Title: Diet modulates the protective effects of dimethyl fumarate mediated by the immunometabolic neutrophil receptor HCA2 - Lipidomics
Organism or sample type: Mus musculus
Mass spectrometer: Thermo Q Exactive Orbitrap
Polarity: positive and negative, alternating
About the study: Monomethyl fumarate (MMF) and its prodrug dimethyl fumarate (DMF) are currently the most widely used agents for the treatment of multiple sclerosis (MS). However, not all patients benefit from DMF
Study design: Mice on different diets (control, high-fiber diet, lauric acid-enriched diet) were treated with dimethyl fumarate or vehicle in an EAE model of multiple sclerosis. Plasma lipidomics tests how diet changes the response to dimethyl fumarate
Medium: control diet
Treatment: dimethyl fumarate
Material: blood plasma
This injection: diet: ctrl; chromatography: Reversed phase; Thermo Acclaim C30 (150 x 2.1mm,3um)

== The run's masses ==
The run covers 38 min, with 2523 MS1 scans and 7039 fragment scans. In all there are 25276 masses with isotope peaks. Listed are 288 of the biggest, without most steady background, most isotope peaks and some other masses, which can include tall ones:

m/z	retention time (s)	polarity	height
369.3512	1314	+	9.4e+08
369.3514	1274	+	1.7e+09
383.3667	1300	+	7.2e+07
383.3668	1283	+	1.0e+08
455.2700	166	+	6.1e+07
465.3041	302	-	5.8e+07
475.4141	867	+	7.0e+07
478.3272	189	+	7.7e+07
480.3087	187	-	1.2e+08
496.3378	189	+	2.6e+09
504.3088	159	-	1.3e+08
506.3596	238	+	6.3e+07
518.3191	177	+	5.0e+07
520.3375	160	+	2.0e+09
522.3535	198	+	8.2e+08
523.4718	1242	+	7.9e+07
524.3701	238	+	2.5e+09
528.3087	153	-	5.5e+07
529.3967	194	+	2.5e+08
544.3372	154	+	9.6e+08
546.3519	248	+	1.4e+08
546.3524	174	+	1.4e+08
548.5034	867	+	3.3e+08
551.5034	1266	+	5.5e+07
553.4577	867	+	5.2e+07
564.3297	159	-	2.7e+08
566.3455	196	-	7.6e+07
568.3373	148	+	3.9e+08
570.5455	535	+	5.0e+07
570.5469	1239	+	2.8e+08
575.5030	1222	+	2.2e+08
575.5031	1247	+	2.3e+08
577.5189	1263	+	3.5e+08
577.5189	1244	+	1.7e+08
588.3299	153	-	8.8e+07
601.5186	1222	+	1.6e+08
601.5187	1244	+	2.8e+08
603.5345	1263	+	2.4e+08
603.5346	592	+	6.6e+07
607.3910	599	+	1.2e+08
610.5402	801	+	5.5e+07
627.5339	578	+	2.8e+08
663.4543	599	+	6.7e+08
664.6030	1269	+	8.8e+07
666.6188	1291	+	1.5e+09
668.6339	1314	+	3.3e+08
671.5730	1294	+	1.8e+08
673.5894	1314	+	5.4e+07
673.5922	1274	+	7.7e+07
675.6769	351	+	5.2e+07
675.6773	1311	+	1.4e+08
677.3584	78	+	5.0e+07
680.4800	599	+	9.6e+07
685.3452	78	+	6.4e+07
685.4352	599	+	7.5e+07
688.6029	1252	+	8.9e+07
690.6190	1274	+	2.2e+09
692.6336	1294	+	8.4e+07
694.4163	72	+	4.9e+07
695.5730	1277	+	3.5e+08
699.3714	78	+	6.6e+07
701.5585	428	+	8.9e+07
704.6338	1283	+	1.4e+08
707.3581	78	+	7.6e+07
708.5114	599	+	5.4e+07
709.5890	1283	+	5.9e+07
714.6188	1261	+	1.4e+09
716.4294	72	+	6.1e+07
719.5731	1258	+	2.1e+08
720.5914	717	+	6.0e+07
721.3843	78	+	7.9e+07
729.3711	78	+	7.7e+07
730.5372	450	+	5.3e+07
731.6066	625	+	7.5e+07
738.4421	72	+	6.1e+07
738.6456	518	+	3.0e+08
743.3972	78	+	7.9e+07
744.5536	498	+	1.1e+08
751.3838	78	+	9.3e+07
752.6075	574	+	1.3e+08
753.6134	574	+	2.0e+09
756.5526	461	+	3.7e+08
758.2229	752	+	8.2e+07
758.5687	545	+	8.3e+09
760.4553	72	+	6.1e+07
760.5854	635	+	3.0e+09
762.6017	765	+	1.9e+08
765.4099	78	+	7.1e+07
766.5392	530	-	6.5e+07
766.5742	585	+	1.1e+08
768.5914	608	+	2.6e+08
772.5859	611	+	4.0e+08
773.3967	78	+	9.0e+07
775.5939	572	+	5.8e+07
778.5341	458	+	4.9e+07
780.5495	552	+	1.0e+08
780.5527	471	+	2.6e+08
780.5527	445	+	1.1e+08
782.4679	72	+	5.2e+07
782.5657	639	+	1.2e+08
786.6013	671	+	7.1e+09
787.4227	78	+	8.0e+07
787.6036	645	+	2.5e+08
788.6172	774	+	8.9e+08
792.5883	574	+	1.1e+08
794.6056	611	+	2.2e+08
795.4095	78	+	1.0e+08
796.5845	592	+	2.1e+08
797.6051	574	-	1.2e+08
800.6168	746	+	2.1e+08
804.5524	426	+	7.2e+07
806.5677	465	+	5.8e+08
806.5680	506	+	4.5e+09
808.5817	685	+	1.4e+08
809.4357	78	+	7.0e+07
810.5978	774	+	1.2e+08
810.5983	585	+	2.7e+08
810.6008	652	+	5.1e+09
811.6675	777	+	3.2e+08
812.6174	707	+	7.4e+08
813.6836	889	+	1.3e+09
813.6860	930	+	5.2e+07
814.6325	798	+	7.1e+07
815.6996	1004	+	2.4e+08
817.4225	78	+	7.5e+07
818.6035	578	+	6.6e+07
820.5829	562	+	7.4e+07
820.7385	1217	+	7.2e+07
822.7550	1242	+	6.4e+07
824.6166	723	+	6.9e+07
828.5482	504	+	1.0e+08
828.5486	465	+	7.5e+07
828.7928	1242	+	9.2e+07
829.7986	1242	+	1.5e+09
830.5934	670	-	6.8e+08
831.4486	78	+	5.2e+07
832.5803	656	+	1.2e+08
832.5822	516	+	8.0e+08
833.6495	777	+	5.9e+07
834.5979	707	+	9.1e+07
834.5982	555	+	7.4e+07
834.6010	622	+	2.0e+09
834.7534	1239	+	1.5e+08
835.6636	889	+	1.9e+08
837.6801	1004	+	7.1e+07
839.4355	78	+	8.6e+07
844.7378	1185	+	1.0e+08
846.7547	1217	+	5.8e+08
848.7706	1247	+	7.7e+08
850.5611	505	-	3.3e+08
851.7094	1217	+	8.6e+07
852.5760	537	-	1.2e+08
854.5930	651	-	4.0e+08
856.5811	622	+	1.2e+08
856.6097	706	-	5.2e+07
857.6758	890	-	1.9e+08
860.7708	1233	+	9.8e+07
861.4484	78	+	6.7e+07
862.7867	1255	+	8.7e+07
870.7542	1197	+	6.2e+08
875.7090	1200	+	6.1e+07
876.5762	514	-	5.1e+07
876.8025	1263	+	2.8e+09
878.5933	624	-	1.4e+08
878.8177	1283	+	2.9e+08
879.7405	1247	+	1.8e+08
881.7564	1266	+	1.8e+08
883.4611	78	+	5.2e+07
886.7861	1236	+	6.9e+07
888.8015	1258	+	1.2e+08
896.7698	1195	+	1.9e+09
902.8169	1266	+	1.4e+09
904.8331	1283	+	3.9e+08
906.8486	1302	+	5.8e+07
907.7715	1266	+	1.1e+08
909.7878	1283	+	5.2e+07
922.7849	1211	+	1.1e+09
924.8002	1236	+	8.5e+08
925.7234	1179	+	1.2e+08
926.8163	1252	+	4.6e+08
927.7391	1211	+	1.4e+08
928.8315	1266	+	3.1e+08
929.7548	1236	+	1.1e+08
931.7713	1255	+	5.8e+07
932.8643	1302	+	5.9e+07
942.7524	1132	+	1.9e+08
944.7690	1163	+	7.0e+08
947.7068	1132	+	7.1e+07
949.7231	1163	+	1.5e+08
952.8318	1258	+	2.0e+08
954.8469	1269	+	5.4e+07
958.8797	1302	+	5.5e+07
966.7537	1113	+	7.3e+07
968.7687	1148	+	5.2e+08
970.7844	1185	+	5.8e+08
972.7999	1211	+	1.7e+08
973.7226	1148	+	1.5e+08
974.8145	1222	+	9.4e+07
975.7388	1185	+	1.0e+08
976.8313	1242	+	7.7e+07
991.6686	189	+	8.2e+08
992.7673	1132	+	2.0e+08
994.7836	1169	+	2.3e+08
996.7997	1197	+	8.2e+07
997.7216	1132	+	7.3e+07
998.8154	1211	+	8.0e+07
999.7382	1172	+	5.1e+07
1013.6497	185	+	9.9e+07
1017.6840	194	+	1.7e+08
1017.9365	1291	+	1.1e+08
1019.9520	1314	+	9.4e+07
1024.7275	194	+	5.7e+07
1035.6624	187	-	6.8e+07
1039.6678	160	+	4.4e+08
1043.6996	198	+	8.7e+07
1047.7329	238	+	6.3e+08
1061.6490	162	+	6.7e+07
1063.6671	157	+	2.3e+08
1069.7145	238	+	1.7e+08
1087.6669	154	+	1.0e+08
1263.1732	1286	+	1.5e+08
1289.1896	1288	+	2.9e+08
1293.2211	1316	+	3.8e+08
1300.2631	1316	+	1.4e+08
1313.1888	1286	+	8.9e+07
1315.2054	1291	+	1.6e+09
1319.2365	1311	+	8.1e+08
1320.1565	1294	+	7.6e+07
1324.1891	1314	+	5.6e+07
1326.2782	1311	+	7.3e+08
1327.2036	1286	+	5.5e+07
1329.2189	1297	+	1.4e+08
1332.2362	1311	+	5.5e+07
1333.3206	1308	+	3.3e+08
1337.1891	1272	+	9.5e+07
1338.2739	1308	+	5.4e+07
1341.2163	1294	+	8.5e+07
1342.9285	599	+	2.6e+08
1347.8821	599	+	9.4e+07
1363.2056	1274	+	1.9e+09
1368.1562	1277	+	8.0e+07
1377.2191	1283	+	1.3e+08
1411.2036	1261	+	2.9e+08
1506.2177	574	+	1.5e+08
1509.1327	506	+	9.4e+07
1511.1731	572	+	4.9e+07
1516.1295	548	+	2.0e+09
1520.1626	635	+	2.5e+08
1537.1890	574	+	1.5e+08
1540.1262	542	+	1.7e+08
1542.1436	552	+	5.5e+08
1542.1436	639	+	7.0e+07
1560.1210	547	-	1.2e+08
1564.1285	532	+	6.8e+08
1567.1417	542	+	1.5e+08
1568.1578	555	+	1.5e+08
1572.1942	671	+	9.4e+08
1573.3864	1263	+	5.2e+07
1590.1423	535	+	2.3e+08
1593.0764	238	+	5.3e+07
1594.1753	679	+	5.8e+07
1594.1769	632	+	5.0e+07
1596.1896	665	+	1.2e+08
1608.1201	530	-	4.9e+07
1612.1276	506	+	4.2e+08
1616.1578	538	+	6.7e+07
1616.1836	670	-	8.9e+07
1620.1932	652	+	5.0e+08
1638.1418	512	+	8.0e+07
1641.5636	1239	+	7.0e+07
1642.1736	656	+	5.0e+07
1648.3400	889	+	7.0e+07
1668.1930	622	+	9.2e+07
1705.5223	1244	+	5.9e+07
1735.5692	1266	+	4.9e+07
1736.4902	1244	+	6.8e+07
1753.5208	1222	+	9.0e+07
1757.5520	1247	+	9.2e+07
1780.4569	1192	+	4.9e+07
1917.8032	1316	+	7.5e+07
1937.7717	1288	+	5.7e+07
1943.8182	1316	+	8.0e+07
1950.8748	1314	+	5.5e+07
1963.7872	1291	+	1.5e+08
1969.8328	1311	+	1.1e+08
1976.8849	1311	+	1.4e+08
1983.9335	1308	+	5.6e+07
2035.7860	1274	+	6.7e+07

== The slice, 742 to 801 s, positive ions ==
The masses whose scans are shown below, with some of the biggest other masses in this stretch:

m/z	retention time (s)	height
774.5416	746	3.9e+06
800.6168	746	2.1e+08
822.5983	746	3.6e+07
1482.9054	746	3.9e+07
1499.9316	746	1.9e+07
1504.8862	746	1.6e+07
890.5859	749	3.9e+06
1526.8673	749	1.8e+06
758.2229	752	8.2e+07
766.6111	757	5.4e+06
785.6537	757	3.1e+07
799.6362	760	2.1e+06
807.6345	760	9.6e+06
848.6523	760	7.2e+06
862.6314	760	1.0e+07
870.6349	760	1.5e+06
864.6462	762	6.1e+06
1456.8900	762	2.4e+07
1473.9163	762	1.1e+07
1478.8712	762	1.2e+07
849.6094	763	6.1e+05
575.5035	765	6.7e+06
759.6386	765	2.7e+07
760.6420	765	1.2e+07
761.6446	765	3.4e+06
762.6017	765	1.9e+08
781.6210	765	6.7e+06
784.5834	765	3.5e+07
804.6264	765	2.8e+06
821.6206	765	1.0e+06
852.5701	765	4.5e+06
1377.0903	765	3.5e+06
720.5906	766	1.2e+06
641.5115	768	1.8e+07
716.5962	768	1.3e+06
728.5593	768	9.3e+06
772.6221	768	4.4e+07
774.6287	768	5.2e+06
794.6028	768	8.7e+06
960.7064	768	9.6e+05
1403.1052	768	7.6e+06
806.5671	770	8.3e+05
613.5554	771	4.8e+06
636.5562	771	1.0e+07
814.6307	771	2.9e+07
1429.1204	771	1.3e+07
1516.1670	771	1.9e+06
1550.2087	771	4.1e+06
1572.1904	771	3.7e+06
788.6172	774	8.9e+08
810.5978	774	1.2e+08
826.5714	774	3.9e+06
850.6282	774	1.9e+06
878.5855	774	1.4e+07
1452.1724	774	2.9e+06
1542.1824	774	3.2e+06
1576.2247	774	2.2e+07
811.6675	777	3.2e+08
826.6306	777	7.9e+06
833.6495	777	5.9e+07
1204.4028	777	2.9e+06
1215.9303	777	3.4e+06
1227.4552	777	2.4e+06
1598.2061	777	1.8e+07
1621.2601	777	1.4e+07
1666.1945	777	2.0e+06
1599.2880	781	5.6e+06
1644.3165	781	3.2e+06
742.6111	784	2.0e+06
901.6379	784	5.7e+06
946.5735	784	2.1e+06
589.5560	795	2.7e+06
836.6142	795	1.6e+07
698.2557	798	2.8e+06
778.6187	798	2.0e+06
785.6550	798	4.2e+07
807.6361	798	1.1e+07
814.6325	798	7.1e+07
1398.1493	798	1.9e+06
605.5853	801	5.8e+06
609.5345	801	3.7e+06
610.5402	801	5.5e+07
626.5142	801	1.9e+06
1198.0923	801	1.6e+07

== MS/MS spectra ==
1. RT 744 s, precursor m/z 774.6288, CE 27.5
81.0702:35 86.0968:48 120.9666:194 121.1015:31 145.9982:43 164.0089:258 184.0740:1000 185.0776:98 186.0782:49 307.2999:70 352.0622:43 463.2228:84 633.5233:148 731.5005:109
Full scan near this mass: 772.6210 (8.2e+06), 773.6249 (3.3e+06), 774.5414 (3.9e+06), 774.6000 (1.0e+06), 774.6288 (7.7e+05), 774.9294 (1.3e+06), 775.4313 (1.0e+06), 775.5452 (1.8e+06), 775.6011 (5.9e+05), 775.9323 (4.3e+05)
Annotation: A weak lead: PC O-36:2, C44H86NO7P, [M+H]+. What was isolated is the M+2 isotope of that ion. The spectrum may be mixed.

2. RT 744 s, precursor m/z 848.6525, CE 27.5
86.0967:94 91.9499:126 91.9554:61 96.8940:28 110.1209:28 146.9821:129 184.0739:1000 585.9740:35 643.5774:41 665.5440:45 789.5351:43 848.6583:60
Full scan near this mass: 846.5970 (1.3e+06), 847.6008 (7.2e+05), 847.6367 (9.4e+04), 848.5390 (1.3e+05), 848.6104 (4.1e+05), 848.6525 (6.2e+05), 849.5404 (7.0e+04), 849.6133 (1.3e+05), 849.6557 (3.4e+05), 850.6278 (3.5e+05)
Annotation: Likely formula C50H90NO7P ([M+H]+, ion C50H91NO7P+). A better scan would help confirm this.
Peaks:
86.0967 C5H12N+
184.0739 C5H15NO4P+
848.6583 C50H91NO7P+ precursor

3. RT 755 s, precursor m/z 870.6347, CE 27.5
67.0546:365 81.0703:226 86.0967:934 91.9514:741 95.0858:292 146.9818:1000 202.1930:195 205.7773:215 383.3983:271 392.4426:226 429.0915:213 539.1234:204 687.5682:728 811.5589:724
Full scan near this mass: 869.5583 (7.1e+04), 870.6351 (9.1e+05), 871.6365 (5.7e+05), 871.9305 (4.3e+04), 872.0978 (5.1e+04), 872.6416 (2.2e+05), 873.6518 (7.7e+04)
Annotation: Elutes with scan 2, and the two masses fit one molecule, C50H90NO7P, as [M+H]+ there and [M+Na]+ here. A weak lead: PC O-42:6, C50H90NO7P, [M+Na]+.
Peaks:
67.0546 C5H7+
81.0703 C6H9+
86.0967 C5H12N+
95.0858 C7H11+
146.9818 C2H5NaO4P+
811.5589 C47H81NaO7P+ loss of C3H9N

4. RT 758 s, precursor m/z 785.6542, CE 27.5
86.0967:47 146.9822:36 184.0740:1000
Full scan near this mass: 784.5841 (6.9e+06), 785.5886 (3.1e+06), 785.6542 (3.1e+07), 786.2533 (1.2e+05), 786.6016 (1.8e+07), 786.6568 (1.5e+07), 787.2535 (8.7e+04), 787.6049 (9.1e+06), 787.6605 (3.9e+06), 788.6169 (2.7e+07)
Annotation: Lipid SM 40:2;O2 (C45H89N2O6P, [M+H]+); chains and positions are not fixed.
Peaks:
86.0967 C5H12N+
184.0740 C5H15NO4P+

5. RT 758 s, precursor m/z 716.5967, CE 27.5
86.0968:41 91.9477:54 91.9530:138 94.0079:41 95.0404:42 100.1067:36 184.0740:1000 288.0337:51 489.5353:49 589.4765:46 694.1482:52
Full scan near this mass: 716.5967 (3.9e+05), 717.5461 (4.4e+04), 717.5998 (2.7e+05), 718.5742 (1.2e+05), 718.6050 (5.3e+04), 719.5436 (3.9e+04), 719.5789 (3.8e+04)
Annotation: Likely the lipid PC O-33:0 (C41H84NO7P, [M+H-H2O]+). A better scan would help confirm this.
Peaks:
86.0968 C5H12N+
184.0740 C5H15NO4P+

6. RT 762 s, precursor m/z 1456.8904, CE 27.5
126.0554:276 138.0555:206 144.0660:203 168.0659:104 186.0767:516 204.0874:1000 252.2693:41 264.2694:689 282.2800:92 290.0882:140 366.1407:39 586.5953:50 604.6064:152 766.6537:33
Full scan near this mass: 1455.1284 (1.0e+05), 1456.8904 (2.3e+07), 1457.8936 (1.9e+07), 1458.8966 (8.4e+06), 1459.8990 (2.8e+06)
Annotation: Likely formula C71H129N3O27 ([M+H]+, ion C71H130N3O27+). Likely class: Sphingolipids.
Structure candidates for C71H129N3O27 [M+H]+, most likely first:
0.46 CCCCCCCCCCCCCC=CC(O)C(COC1OC(CO)C(OC2OC(CO)C(OC3OC(CO)C(O)C(O)C3NC(C)=O)C(OC3(C(=O)O)CC(O)C(NC(=O)CO)C(C(O)C(O)CO)O3)C2O)C(O)C1O)NC(=O)CCCCCCCCCCCCCCCCCCCCC
0.54 other
Peaks:
126.0554 C6H8NO2+
138.0555 C7H8NO2+
144.0660 C6H10NO3+
168.0659 C8H10NO3+
186.0767 C8H12NO4+
204.0874 C8H14NO5+
252.2693 C17H34N+
264.2694 C18H34N+
282.2800 C18H36NO+
290.0882 C11H16NO8+

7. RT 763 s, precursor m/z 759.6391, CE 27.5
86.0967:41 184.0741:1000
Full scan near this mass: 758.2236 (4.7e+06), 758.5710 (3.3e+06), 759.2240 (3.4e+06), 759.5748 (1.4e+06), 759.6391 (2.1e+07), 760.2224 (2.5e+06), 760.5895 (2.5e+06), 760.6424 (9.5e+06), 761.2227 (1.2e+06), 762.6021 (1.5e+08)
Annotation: [M+H]+ of SM 38:1;O2, C43H87N2O6P (rule-based lipid annotation).
Peaks:
86.0967 C5H12N+
184.0741 C5H15NO4P+

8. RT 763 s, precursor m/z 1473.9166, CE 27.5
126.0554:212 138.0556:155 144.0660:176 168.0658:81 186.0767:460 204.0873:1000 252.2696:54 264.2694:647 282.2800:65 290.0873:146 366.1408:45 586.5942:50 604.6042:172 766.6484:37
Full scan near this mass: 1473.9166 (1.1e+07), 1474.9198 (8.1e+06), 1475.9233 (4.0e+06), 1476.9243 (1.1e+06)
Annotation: Appears at about the same time as scan 6, and together they fit one molecule, C71H129N3O27, as [M+H]+ there and [M+NH4]+ here. That would make the ion C71H133N4O27+.
Peaks:
126.0554 C6H8NO2+
138.0556 C7H8NO2+
144.0660 C6H10NO3+
168.0658 C8H10NO3+
186.0767 C8H12NO4+
204.0873 C8H14NO5+
252.2696 C17H34N+
264.2694 C18H34N+
282.2800 C18H36NO+
290.0873 C11H16NO8+
366.1408 C14H24NO10+

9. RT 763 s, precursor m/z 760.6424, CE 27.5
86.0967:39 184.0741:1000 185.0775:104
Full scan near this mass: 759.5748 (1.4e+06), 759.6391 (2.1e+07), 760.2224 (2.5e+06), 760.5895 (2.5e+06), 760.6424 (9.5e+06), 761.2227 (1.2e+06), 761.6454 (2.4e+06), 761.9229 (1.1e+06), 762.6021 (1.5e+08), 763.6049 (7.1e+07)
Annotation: Lipid SM 38:1;O2 (C43H87N2O6P, [M+H]+); chains and positions are not fixed. What was isolated is the M+1 isotope of that ion.

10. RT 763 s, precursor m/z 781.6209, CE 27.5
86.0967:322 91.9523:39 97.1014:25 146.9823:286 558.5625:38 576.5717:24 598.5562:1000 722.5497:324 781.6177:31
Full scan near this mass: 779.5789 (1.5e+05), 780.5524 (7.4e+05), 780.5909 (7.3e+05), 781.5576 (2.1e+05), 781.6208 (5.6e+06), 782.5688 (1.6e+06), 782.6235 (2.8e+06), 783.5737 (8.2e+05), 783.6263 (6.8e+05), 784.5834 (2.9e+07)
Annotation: Elutes with scan 7, and together they fit one molecule, C43H87N2O6P, as [M+H]+ there and [M+Na]+ here. The ion is then C43H87N2NaO6P+.
Peaks:
86.0967 C5H12N+
146.9823 C2H5NaO4P+
722.5497 C40H78NNaO6P+ loss of C3H9N
781.6177 C43H87N2NaO6P+ precursor

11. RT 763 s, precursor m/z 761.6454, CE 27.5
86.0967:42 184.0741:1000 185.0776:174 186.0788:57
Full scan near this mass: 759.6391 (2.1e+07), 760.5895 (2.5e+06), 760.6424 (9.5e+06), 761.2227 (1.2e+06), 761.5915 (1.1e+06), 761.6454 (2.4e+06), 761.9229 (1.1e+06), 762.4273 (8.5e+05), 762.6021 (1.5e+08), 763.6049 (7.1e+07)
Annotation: Lipid SM 38:1;O2 (C43H87N2O6P, [M+H]+); chains and positions are not fixed. What was isolated is the M+2 isotope of that ion. The spectrum may be mixed.

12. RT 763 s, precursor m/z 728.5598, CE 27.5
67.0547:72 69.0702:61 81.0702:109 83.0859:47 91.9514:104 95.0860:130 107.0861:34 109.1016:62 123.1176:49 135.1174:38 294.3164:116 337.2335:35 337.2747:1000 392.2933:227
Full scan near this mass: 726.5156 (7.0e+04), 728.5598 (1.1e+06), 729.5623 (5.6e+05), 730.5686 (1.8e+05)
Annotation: Ion formula C41H79NO7P+; adduct and structure open.
Peaks:
67.0547 C5H7+
69.0702 C5H9+
81.0702 C6H9+
83.0859 C6H11+
95.0860 C7H11+
109.1016 C8H13+
123.1176 C9H15+
294.3164 C20H40N+
337.2747 C21H37O3+
392.2933 C20H43NO4P+

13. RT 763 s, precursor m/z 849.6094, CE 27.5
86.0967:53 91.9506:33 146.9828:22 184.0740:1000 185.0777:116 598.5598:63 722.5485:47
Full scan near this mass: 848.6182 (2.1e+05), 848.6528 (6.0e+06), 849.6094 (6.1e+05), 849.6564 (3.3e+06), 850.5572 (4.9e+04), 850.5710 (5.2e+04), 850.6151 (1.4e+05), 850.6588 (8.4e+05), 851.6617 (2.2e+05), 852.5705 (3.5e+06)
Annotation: Ion formula C46H87N2NaO8P+; adduct and structure open. Another ion of the same compound would help confirm this.
Peaks:
86.0967 C5H12N+
598.5598 C40H72NO2+

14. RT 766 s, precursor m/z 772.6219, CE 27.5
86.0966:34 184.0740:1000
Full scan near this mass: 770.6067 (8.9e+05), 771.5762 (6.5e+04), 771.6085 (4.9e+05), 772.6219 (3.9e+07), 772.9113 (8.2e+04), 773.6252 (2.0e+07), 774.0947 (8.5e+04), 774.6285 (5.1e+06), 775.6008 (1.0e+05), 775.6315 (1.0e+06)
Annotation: Lipid PC O-36:2 (C44H86NO7P, [M+H]+); chains and positions are not fixed.
Peaks:
184.0740 C5H15NO4P+

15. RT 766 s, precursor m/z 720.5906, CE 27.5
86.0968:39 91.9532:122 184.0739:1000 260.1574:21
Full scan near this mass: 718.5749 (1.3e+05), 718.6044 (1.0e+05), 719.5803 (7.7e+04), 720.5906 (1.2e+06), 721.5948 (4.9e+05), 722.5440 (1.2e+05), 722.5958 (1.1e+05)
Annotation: Lipid: PC O-32:0 (C40H82NO7P, [M+H]+). Only the total of carbons and double bonds is known.
Peaks:
184.0739 C5H15NO4P+

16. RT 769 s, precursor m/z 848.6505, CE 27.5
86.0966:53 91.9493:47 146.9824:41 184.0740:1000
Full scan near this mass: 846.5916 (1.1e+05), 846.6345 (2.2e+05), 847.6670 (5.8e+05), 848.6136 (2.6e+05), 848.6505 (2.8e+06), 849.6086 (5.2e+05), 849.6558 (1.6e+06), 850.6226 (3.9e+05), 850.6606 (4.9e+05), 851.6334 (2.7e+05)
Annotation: This mass peaks at the same time as that of scan 3, and the two masses fit one molecule, C50H90NO7P, as [M+Na]+ there and [M+H]+ here. That would make the ion C50H91NO7P+.
Peaks:
86.0966 C5H12N+
184.0740 C5H15NO4P+

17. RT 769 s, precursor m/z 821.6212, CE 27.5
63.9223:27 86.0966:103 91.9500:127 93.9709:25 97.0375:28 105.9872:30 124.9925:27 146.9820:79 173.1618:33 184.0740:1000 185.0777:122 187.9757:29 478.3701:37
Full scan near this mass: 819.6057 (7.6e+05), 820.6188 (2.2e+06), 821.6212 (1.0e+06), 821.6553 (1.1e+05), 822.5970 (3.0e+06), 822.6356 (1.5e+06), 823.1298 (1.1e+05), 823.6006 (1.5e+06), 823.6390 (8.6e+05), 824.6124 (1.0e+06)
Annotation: Likely the lipid PC O-40:6 (C48H86NO7P, [M+H]+). What was isolated is the M+1 isotope of that ion.

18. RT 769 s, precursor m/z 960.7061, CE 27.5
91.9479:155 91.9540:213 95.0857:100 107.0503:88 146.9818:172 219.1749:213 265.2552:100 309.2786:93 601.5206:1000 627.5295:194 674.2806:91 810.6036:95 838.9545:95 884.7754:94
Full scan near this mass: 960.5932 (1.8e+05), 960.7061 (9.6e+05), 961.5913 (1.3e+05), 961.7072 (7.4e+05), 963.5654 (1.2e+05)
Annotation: By mass alone: 107.0503 C7H7O+, 95.0857 C7H11+.

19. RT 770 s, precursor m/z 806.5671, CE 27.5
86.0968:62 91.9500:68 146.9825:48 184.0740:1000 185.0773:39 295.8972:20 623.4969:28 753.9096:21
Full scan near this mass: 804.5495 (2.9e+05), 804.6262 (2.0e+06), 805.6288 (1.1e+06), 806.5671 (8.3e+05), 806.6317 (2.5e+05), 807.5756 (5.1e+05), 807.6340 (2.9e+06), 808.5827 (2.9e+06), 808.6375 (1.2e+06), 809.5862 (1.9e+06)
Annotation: Lipid PC 38:6 (C46H80NO8P, [M+H]+); chains and positions are not fixed.
Peaks:
86.0968 C5H12N+
184.0740 C5H15NO4P+

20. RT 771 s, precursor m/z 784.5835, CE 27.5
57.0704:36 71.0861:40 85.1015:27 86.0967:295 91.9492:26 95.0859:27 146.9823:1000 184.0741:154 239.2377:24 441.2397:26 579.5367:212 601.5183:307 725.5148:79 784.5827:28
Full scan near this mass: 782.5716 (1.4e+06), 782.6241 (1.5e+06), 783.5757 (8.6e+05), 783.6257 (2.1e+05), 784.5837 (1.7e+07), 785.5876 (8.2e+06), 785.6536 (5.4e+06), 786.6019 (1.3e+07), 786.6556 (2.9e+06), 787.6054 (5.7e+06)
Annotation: Tentative: PC 34:0 (C42H84NO8P, [M+Na]+).
Peaks:
71.0861 C5H11+
85.1015 C6H13+
86.0967 C5H12N+
95.0859 C7H11+
146.9823 C2H5NaO4P+
725.5148 C39H75NaO8P+ loss of C3H9N
784.5827 C42H84NNaO8P+ precursor

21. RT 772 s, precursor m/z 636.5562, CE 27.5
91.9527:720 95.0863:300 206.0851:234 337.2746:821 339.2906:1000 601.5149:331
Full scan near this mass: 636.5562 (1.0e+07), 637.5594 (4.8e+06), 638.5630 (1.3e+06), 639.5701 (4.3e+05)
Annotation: Likely formula C39H70O5 ([M+NH4]+, ion C39H74NO5+). Likely class: Glycerolipids.
Peaks:
95.0863 C7H11+
337.2746 C21H37O3+
339.2906 C21H39O3+

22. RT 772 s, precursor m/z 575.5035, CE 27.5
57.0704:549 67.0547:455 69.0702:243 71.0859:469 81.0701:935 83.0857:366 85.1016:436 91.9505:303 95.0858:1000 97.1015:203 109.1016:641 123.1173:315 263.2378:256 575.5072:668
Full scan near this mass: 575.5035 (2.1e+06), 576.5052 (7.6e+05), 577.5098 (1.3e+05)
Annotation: Likely formula C37H68O5 ([M+H-H2O]+, ion C37H67O4+). Likely class: Glycerolipids.
Peaks:
57.0704 C4H9+
67.0547 C5H7+
69.0702 C5H9+
71.0859 C5H11+
81.0701 C6H9+
83.0857 C6H11+
85.1016 C6H13+
95.0858 C7H11+
97.1015 C7H13+
109.1016 C8H13+
123.1173 C9H15+
263.2378 C18H31O+
575.5072 C37H67O4+ precursor

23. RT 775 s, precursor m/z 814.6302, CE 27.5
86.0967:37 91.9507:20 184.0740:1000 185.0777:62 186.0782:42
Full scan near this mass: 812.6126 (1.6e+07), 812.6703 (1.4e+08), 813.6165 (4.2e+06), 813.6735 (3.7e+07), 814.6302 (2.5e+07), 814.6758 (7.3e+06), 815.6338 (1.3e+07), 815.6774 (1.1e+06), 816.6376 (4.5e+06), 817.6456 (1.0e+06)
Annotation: PC 38:2, C46H88NO8P, [M+H]+; phosphatidylcholine by its class-specific fragments.
Peaks:
184.0740 C5H15NO4P+

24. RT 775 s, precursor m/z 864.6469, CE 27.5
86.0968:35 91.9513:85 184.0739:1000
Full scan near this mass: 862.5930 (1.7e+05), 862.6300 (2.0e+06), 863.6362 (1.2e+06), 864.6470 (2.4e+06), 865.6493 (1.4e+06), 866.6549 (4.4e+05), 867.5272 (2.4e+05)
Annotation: PC 42:5, C50H90NO8P, [M+H]+; phosphatidylcholine by its class-specific fragments. Sum composition; the individual chains are not resolved.
Peaks:
184.0739 C5H15NO4P+

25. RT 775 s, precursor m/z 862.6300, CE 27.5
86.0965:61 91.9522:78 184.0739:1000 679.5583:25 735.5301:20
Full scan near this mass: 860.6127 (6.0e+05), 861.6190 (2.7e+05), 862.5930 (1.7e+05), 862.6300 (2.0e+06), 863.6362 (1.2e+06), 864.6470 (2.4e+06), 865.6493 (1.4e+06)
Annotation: Fragments are those of a phosphatidylcholine. Mass fits PC 42:6, C50H88NO8P, as [M+H]+. Sum composition; the individual chains are not resolved.
Peaks:
86.0965 C5H12N+
184.0739 C5H15NO4P+

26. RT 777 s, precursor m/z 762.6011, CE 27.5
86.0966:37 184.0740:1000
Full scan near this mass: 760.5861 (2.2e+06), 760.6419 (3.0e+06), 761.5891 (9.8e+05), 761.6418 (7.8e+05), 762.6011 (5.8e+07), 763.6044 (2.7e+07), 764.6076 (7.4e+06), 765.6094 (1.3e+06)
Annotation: Comes out with scan 20, and the two masses fit one molecule, C42H84NO8P, as [M+Na]+ there and [M+H]+ here. Lipid PC 34:0 (C42H84NO8P, [M+H]+); chains and positions are not fixed.
Peaks:
184.0740 C5H15NO4P+

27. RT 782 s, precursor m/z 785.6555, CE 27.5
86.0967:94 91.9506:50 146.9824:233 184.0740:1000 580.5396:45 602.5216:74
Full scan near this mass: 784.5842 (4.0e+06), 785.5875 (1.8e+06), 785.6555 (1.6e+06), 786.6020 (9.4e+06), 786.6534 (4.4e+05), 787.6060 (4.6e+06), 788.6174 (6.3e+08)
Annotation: Lipid SM 40:2;O2 (C45H89N2O6P, [M+H]+); chains and positions are not fixed.
Peaks:
86.0967 C5H12N+
184.0740 C5H15NO4P+

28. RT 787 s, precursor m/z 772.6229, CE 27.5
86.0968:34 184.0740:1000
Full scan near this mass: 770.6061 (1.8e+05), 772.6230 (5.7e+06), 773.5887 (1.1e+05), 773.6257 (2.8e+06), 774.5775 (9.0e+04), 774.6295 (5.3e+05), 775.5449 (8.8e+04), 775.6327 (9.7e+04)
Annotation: Lipid PC O-36:2 (C44H86NO7P, [M+H]+); chains and positions are not fixed.
Peaks:
184.0740 C5H15NO4P+

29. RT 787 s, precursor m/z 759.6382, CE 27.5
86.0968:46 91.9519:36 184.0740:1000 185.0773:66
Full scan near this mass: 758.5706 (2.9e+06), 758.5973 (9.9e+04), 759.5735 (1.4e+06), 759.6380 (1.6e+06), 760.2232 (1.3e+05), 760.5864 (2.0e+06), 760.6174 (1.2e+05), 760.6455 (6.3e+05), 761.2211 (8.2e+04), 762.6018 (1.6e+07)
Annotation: Lipid SM 38:1;O2 (C43H87N2O6P, [M+H]+); chains and positions are not fixed.
Peaks:
86.0968 C5H12N+
184.0740 C5H15NO4P+

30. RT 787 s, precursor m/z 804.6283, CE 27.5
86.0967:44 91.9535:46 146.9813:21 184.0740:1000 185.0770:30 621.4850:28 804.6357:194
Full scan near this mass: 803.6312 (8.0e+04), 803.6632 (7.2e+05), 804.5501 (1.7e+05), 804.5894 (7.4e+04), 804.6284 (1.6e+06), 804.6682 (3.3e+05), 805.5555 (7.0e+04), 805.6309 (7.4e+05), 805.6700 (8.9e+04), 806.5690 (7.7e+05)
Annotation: Likely the lipid PC 37:1 (C45H88NO8P, [M+H]+). What was isolated is the M+2 isotope of that ion.

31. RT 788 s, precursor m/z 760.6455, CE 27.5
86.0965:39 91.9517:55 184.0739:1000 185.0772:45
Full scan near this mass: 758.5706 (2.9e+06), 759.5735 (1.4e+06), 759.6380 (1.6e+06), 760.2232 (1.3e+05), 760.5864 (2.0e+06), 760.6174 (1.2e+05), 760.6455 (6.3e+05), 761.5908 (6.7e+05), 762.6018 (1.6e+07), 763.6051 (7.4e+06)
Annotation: Lipid SM 38:1;O2 (C43H87N2O6P, [M+H]+); chains and positions are not fixed. What was isolated is the M+1 isotope of that ion. The spectrum may be mixed.

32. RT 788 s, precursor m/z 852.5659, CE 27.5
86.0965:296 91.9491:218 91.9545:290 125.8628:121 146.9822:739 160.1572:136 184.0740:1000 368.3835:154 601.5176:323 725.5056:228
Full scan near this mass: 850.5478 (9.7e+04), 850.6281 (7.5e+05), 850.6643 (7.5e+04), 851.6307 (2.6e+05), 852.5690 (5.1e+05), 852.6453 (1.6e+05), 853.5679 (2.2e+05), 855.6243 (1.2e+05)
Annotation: By mass alone: 160.1572 C6H18N5+, 86.0965 C5H12N+.

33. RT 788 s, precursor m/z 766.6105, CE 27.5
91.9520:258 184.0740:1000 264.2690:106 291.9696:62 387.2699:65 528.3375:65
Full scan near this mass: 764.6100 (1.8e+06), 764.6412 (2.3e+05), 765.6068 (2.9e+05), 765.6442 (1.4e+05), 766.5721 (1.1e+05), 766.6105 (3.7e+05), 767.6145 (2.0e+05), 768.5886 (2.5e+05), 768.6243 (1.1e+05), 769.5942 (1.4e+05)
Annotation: A weak lead: PE O-40:3, C45H86NO7P, [M+H-H2O]+.
Peaks:
184.0740 C5H15NO4P+
264.2690 C18H34N+
387.2699 C28H35O+

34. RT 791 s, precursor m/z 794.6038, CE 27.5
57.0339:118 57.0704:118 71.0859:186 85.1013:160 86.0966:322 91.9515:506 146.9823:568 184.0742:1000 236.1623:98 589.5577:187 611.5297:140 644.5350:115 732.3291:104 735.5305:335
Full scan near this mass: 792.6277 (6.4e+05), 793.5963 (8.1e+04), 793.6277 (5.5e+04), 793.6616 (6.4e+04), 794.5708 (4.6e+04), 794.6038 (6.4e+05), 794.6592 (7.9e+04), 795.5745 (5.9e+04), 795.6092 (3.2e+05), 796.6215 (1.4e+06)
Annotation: This mass peaks at the same time as that of scan 14, and together they fit one molecule, C44H86NO7P, as [M+H]+ there and [M+Na]+ here. So this ion is probably C44H86NNaO7P+.
Peaks:
57.0339 C3H5O+
57.0704 C4H9+
71.0859 C5H11+
85.1013 C6H13+
86.0966 C5H12N+
146.9823 C2H5NaO4P+
236.1623 C12H23NNaO2+
735.5305 C41H77NaO7P+ loss of C3H9N

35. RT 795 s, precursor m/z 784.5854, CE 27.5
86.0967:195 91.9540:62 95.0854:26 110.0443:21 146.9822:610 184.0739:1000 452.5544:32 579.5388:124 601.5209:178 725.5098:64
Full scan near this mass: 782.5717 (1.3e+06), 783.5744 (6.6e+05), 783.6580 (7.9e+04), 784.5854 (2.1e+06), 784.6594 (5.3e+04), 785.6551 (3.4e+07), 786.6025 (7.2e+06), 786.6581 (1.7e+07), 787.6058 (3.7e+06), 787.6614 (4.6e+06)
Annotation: This mass peaks at the same time as that of scan 26, and together they fit one molecule, C42H84NO8P, as [M+H]+ there and [M+Na]+ here. The ion is then C42H84NNaO8P+.
Peaks:
86.0967 C5H12N+
146.9822 C2H5NaO4P+
579.5388 C37H71O4+
725.5098 C39H75NaO8P+ loss of C3H9N

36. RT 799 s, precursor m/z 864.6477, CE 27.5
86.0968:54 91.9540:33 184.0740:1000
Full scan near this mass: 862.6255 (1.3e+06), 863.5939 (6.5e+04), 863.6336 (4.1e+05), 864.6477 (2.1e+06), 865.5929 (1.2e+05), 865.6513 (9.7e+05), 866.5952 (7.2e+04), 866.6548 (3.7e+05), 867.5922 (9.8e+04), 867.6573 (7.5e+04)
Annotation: Lipid: PC 42:5 (C50H90NO8P, [M+H]+). Only the total of carbons and double bonds is known.
Peaks:
86.0968 C5H12N+
184.0740 C5H15NO4P+

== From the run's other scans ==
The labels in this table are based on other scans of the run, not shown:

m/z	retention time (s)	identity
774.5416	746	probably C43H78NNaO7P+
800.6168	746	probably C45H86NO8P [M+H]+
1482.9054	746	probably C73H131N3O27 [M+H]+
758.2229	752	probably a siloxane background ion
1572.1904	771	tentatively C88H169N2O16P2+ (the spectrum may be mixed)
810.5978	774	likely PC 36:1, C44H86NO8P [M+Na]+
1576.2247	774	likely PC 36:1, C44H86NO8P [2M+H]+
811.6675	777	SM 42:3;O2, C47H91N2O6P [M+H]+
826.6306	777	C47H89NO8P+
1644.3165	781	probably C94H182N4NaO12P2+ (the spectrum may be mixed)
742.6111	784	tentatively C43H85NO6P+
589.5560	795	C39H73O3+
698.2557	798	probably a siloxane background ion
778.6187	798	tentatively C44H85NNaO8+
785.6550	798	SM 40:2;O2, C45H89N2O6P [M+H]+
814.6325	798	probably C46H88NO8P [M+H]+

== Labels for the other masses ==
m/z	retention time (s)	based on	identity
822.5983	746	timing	probably [M+Na]+ of the molecule that gives 800.6168 (C45H86NO8P)
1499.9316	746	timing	probably [M+NH4]+ of the molecule that gives 1482.9054 (C73H131N3O27)
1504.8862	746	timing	probably [M+Na]+ of the molecule that gives 1482.9054 (C73H131N3O27)
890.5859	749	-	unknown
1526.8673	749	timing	probably [M+2Na-H]+ of the molecule that gives 1482.9054 (C73H131N3O27)
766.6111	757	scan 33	tentatively PE O-40:3, C45H86NO7P [M+H-H2O]+
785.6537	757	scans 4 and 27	SM 40:2;O2, C45H89N2O6P [M+H]+
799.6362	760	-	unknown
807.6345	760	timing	probably [M+Na]+ of the molecule that gives 785.6537 (SM 40:2;O2)
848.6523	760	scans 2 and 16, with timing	probably [M+H]+ of the molecule that gives 870.6349 (tentatively PC O-42:6)
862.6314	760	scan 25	PC 42:6, C50H88NO8P [M+H]+
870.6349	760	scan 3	tentatively PC O-42:6, C50H90NO7P [M+Na]+
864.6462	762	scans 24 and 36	PC 42:5, C50H90NO8P [M+H]+
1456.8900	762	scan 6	probably C71H129N3O27 [M+H]+
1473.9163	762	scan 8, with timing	probably [M+NH4]+ of the molecule that gives 1456.8900 (C71H129N3O27)
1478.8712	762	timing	probably [M+Na]+ of the molecule that gives 1456.8900 (C71H129N3O27)
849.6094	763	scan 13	probably C46H87N2NaO8P+
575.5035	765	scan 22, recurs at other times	probably C37H68O5 [M+H-H2O]+ (perhaps background, or a peak's tail)
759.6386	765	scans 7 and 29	SM 38:1;O2, C43H87N2O6P [M+H]+
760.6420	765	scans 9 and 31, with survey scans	probably an isotope peak of 759.6386
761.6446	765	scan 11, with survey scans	probably an isotope peak of 759.6386
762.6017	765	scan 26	PC 34:0, C42H84NO8P [M+H]+
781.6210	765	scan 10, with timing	probably [M+Na]+ of the molecule that gives 759.6386 (SM 38:1;O2)
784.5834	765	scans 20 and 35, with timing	probably [M+Na]+ of the molecule that gives 762.6017 (PC 34:0)
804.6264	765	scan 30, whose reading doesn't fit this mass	unknown
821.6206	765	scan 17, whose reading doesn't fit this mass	unknown
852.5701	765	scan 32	unknown
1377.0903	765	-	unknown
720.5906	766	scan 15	PC O-32:0, C40H82NO7P [M+H]+
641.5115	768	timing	probably [M+Na]+ of the molecule that gives 636.5562 (C39H70O5)
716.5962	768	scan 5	likely PC O-33:0, C41H84NO7P [M+H-H2O]+
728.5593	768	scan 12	C41H79NO7P+
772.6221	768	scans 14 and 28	PC O-36:2, C44H86NO7P [M+H]+
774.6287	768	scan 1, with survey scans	probably an isotope peak of 772.6221
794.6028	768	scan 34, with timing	probably [M+Na]+ of the molecule that gives 772.6221 (PC O-36:2)
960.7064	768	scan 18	unknown
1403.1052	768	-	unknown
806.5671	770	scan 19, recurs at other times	PC 38:6, C46H80NO8P [M+H]+ (perhaps background, or a peak's tail)
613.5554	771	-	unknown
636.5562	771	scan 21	probably C39H70O5 [M+NH4]+
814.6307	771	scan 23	PC 38:2, C46H88NO8P [M+H]+
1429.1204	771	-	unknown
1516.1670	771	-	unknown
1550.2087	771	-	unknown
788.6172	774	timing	probably [M+H]+ of the molecule that gives 810.5978 (likely PC 36:1)
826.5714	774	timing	probably [M+K]+ of the molecule that gives 810.5978 (likely PC 36:1)
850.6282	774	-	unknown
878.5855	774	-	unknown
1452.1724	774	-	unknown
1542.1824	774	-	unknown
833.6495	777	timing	probably [M+Na]+ of the molecule that gives 811.6675 (SM 42:3;O2)
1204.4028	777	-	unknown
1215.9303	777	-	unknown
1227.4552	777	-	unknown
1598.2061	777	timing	probably [2M+Na]+ of the molecule that gives 810.5978 (likely PC 36:1)
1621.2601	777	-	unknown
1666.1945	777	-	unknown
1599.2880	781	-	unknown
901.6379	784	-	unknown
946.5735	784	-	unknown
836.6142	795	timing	probably [M+Na]+ of the molecule that gives 814.6325 (C46H88NO8P)
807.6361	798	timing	probably [M+Na]+ of the molecule that gives 785.6550 (SM 40:2;O2)
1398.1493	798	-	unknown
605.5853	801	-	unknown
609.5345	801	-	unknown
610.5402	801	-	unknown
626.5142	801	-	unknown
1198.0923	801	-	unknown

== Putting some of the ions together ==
- At 746 s, 2 masses probably come from one molecule, C45H86NO8P: 800.6168 [M+H]+ and 822.5983 [M+Na]+.
- At 746 s, 4 masses probably come from one molecule, C73H131N3O27: 1482.9054 [M+H]+, 1504.8862 [M+Na]+, 1499.9316 [M+NH4]+ and 1526.8673 [M+2Na-H]+.
- At 757 s, 2 masses probably come from one molecule, SM 40:2;O2 (C45H89N2O6P): 785.6537 [M+H]+ and 807.6345 [M+Na]+.
- At 760 s, 2 masses probably come from one molecule, tentatively PC O-42:6 (C50H90NO7P): 870.6349 [M+Na]+ and 848.6523 [M+H]+.
- At 762 s, 3 masses probably come from one molecule, C71H129N3O27: 1456.8900 [M+H]+, 1478.8712 [M+Na]+ and 1473.9163 [M+NH4]+.
- At 765 s, 2 masses probably come from one molecule, PC 34:0 (C42H84NO8P): 762.6017 [M+H]+ and 784.5834 [M+Na]+.
- At 765 s, 2 masses probably come from one molecule, SM 38:1;O2 (C43H87N2O6P): 759.6386 [M+H]+ and 781.6210 [M+Na]+.
- At 768 s, 2 masses probably come from one molecule, PC O-36:2 (C44H86NO7P): 772.6221 [M+H]+ and 794.6028 [M+Na]+.
- At 771 s, 2 masses probably come from one molecule, C39H70O5: 636.5562 [M+NH4]+ and 641.5115 [M+Na]+.
- At 774 s, 4 masses probably come from one molecule, likely PC 36:1 (C44H86NO8P): 810.5978 [M+Na]+, 788.6172 [M+H]+, 826.5714 [M+K]+ and 1598.2061 [2M+Na]+.
- At 777 s, 2 masses probably come from one molecule, SM 42:3;O2 (C47H91N2O6P): 811.6675 [M+H]+ and 833.6495 [M+Na]+.
- At 798 s, 2 masses probably come from one molecule, SM 40:2;O2 (C45H89N2O6P): 785.6550 [M+H]+ and 807.6361 [M+Na]+.
- At 798 s, 2 masses probably come from one molecule, C46H88NO8P: 814.6325 [M+H]+ and 836.6142 [M+Na]+.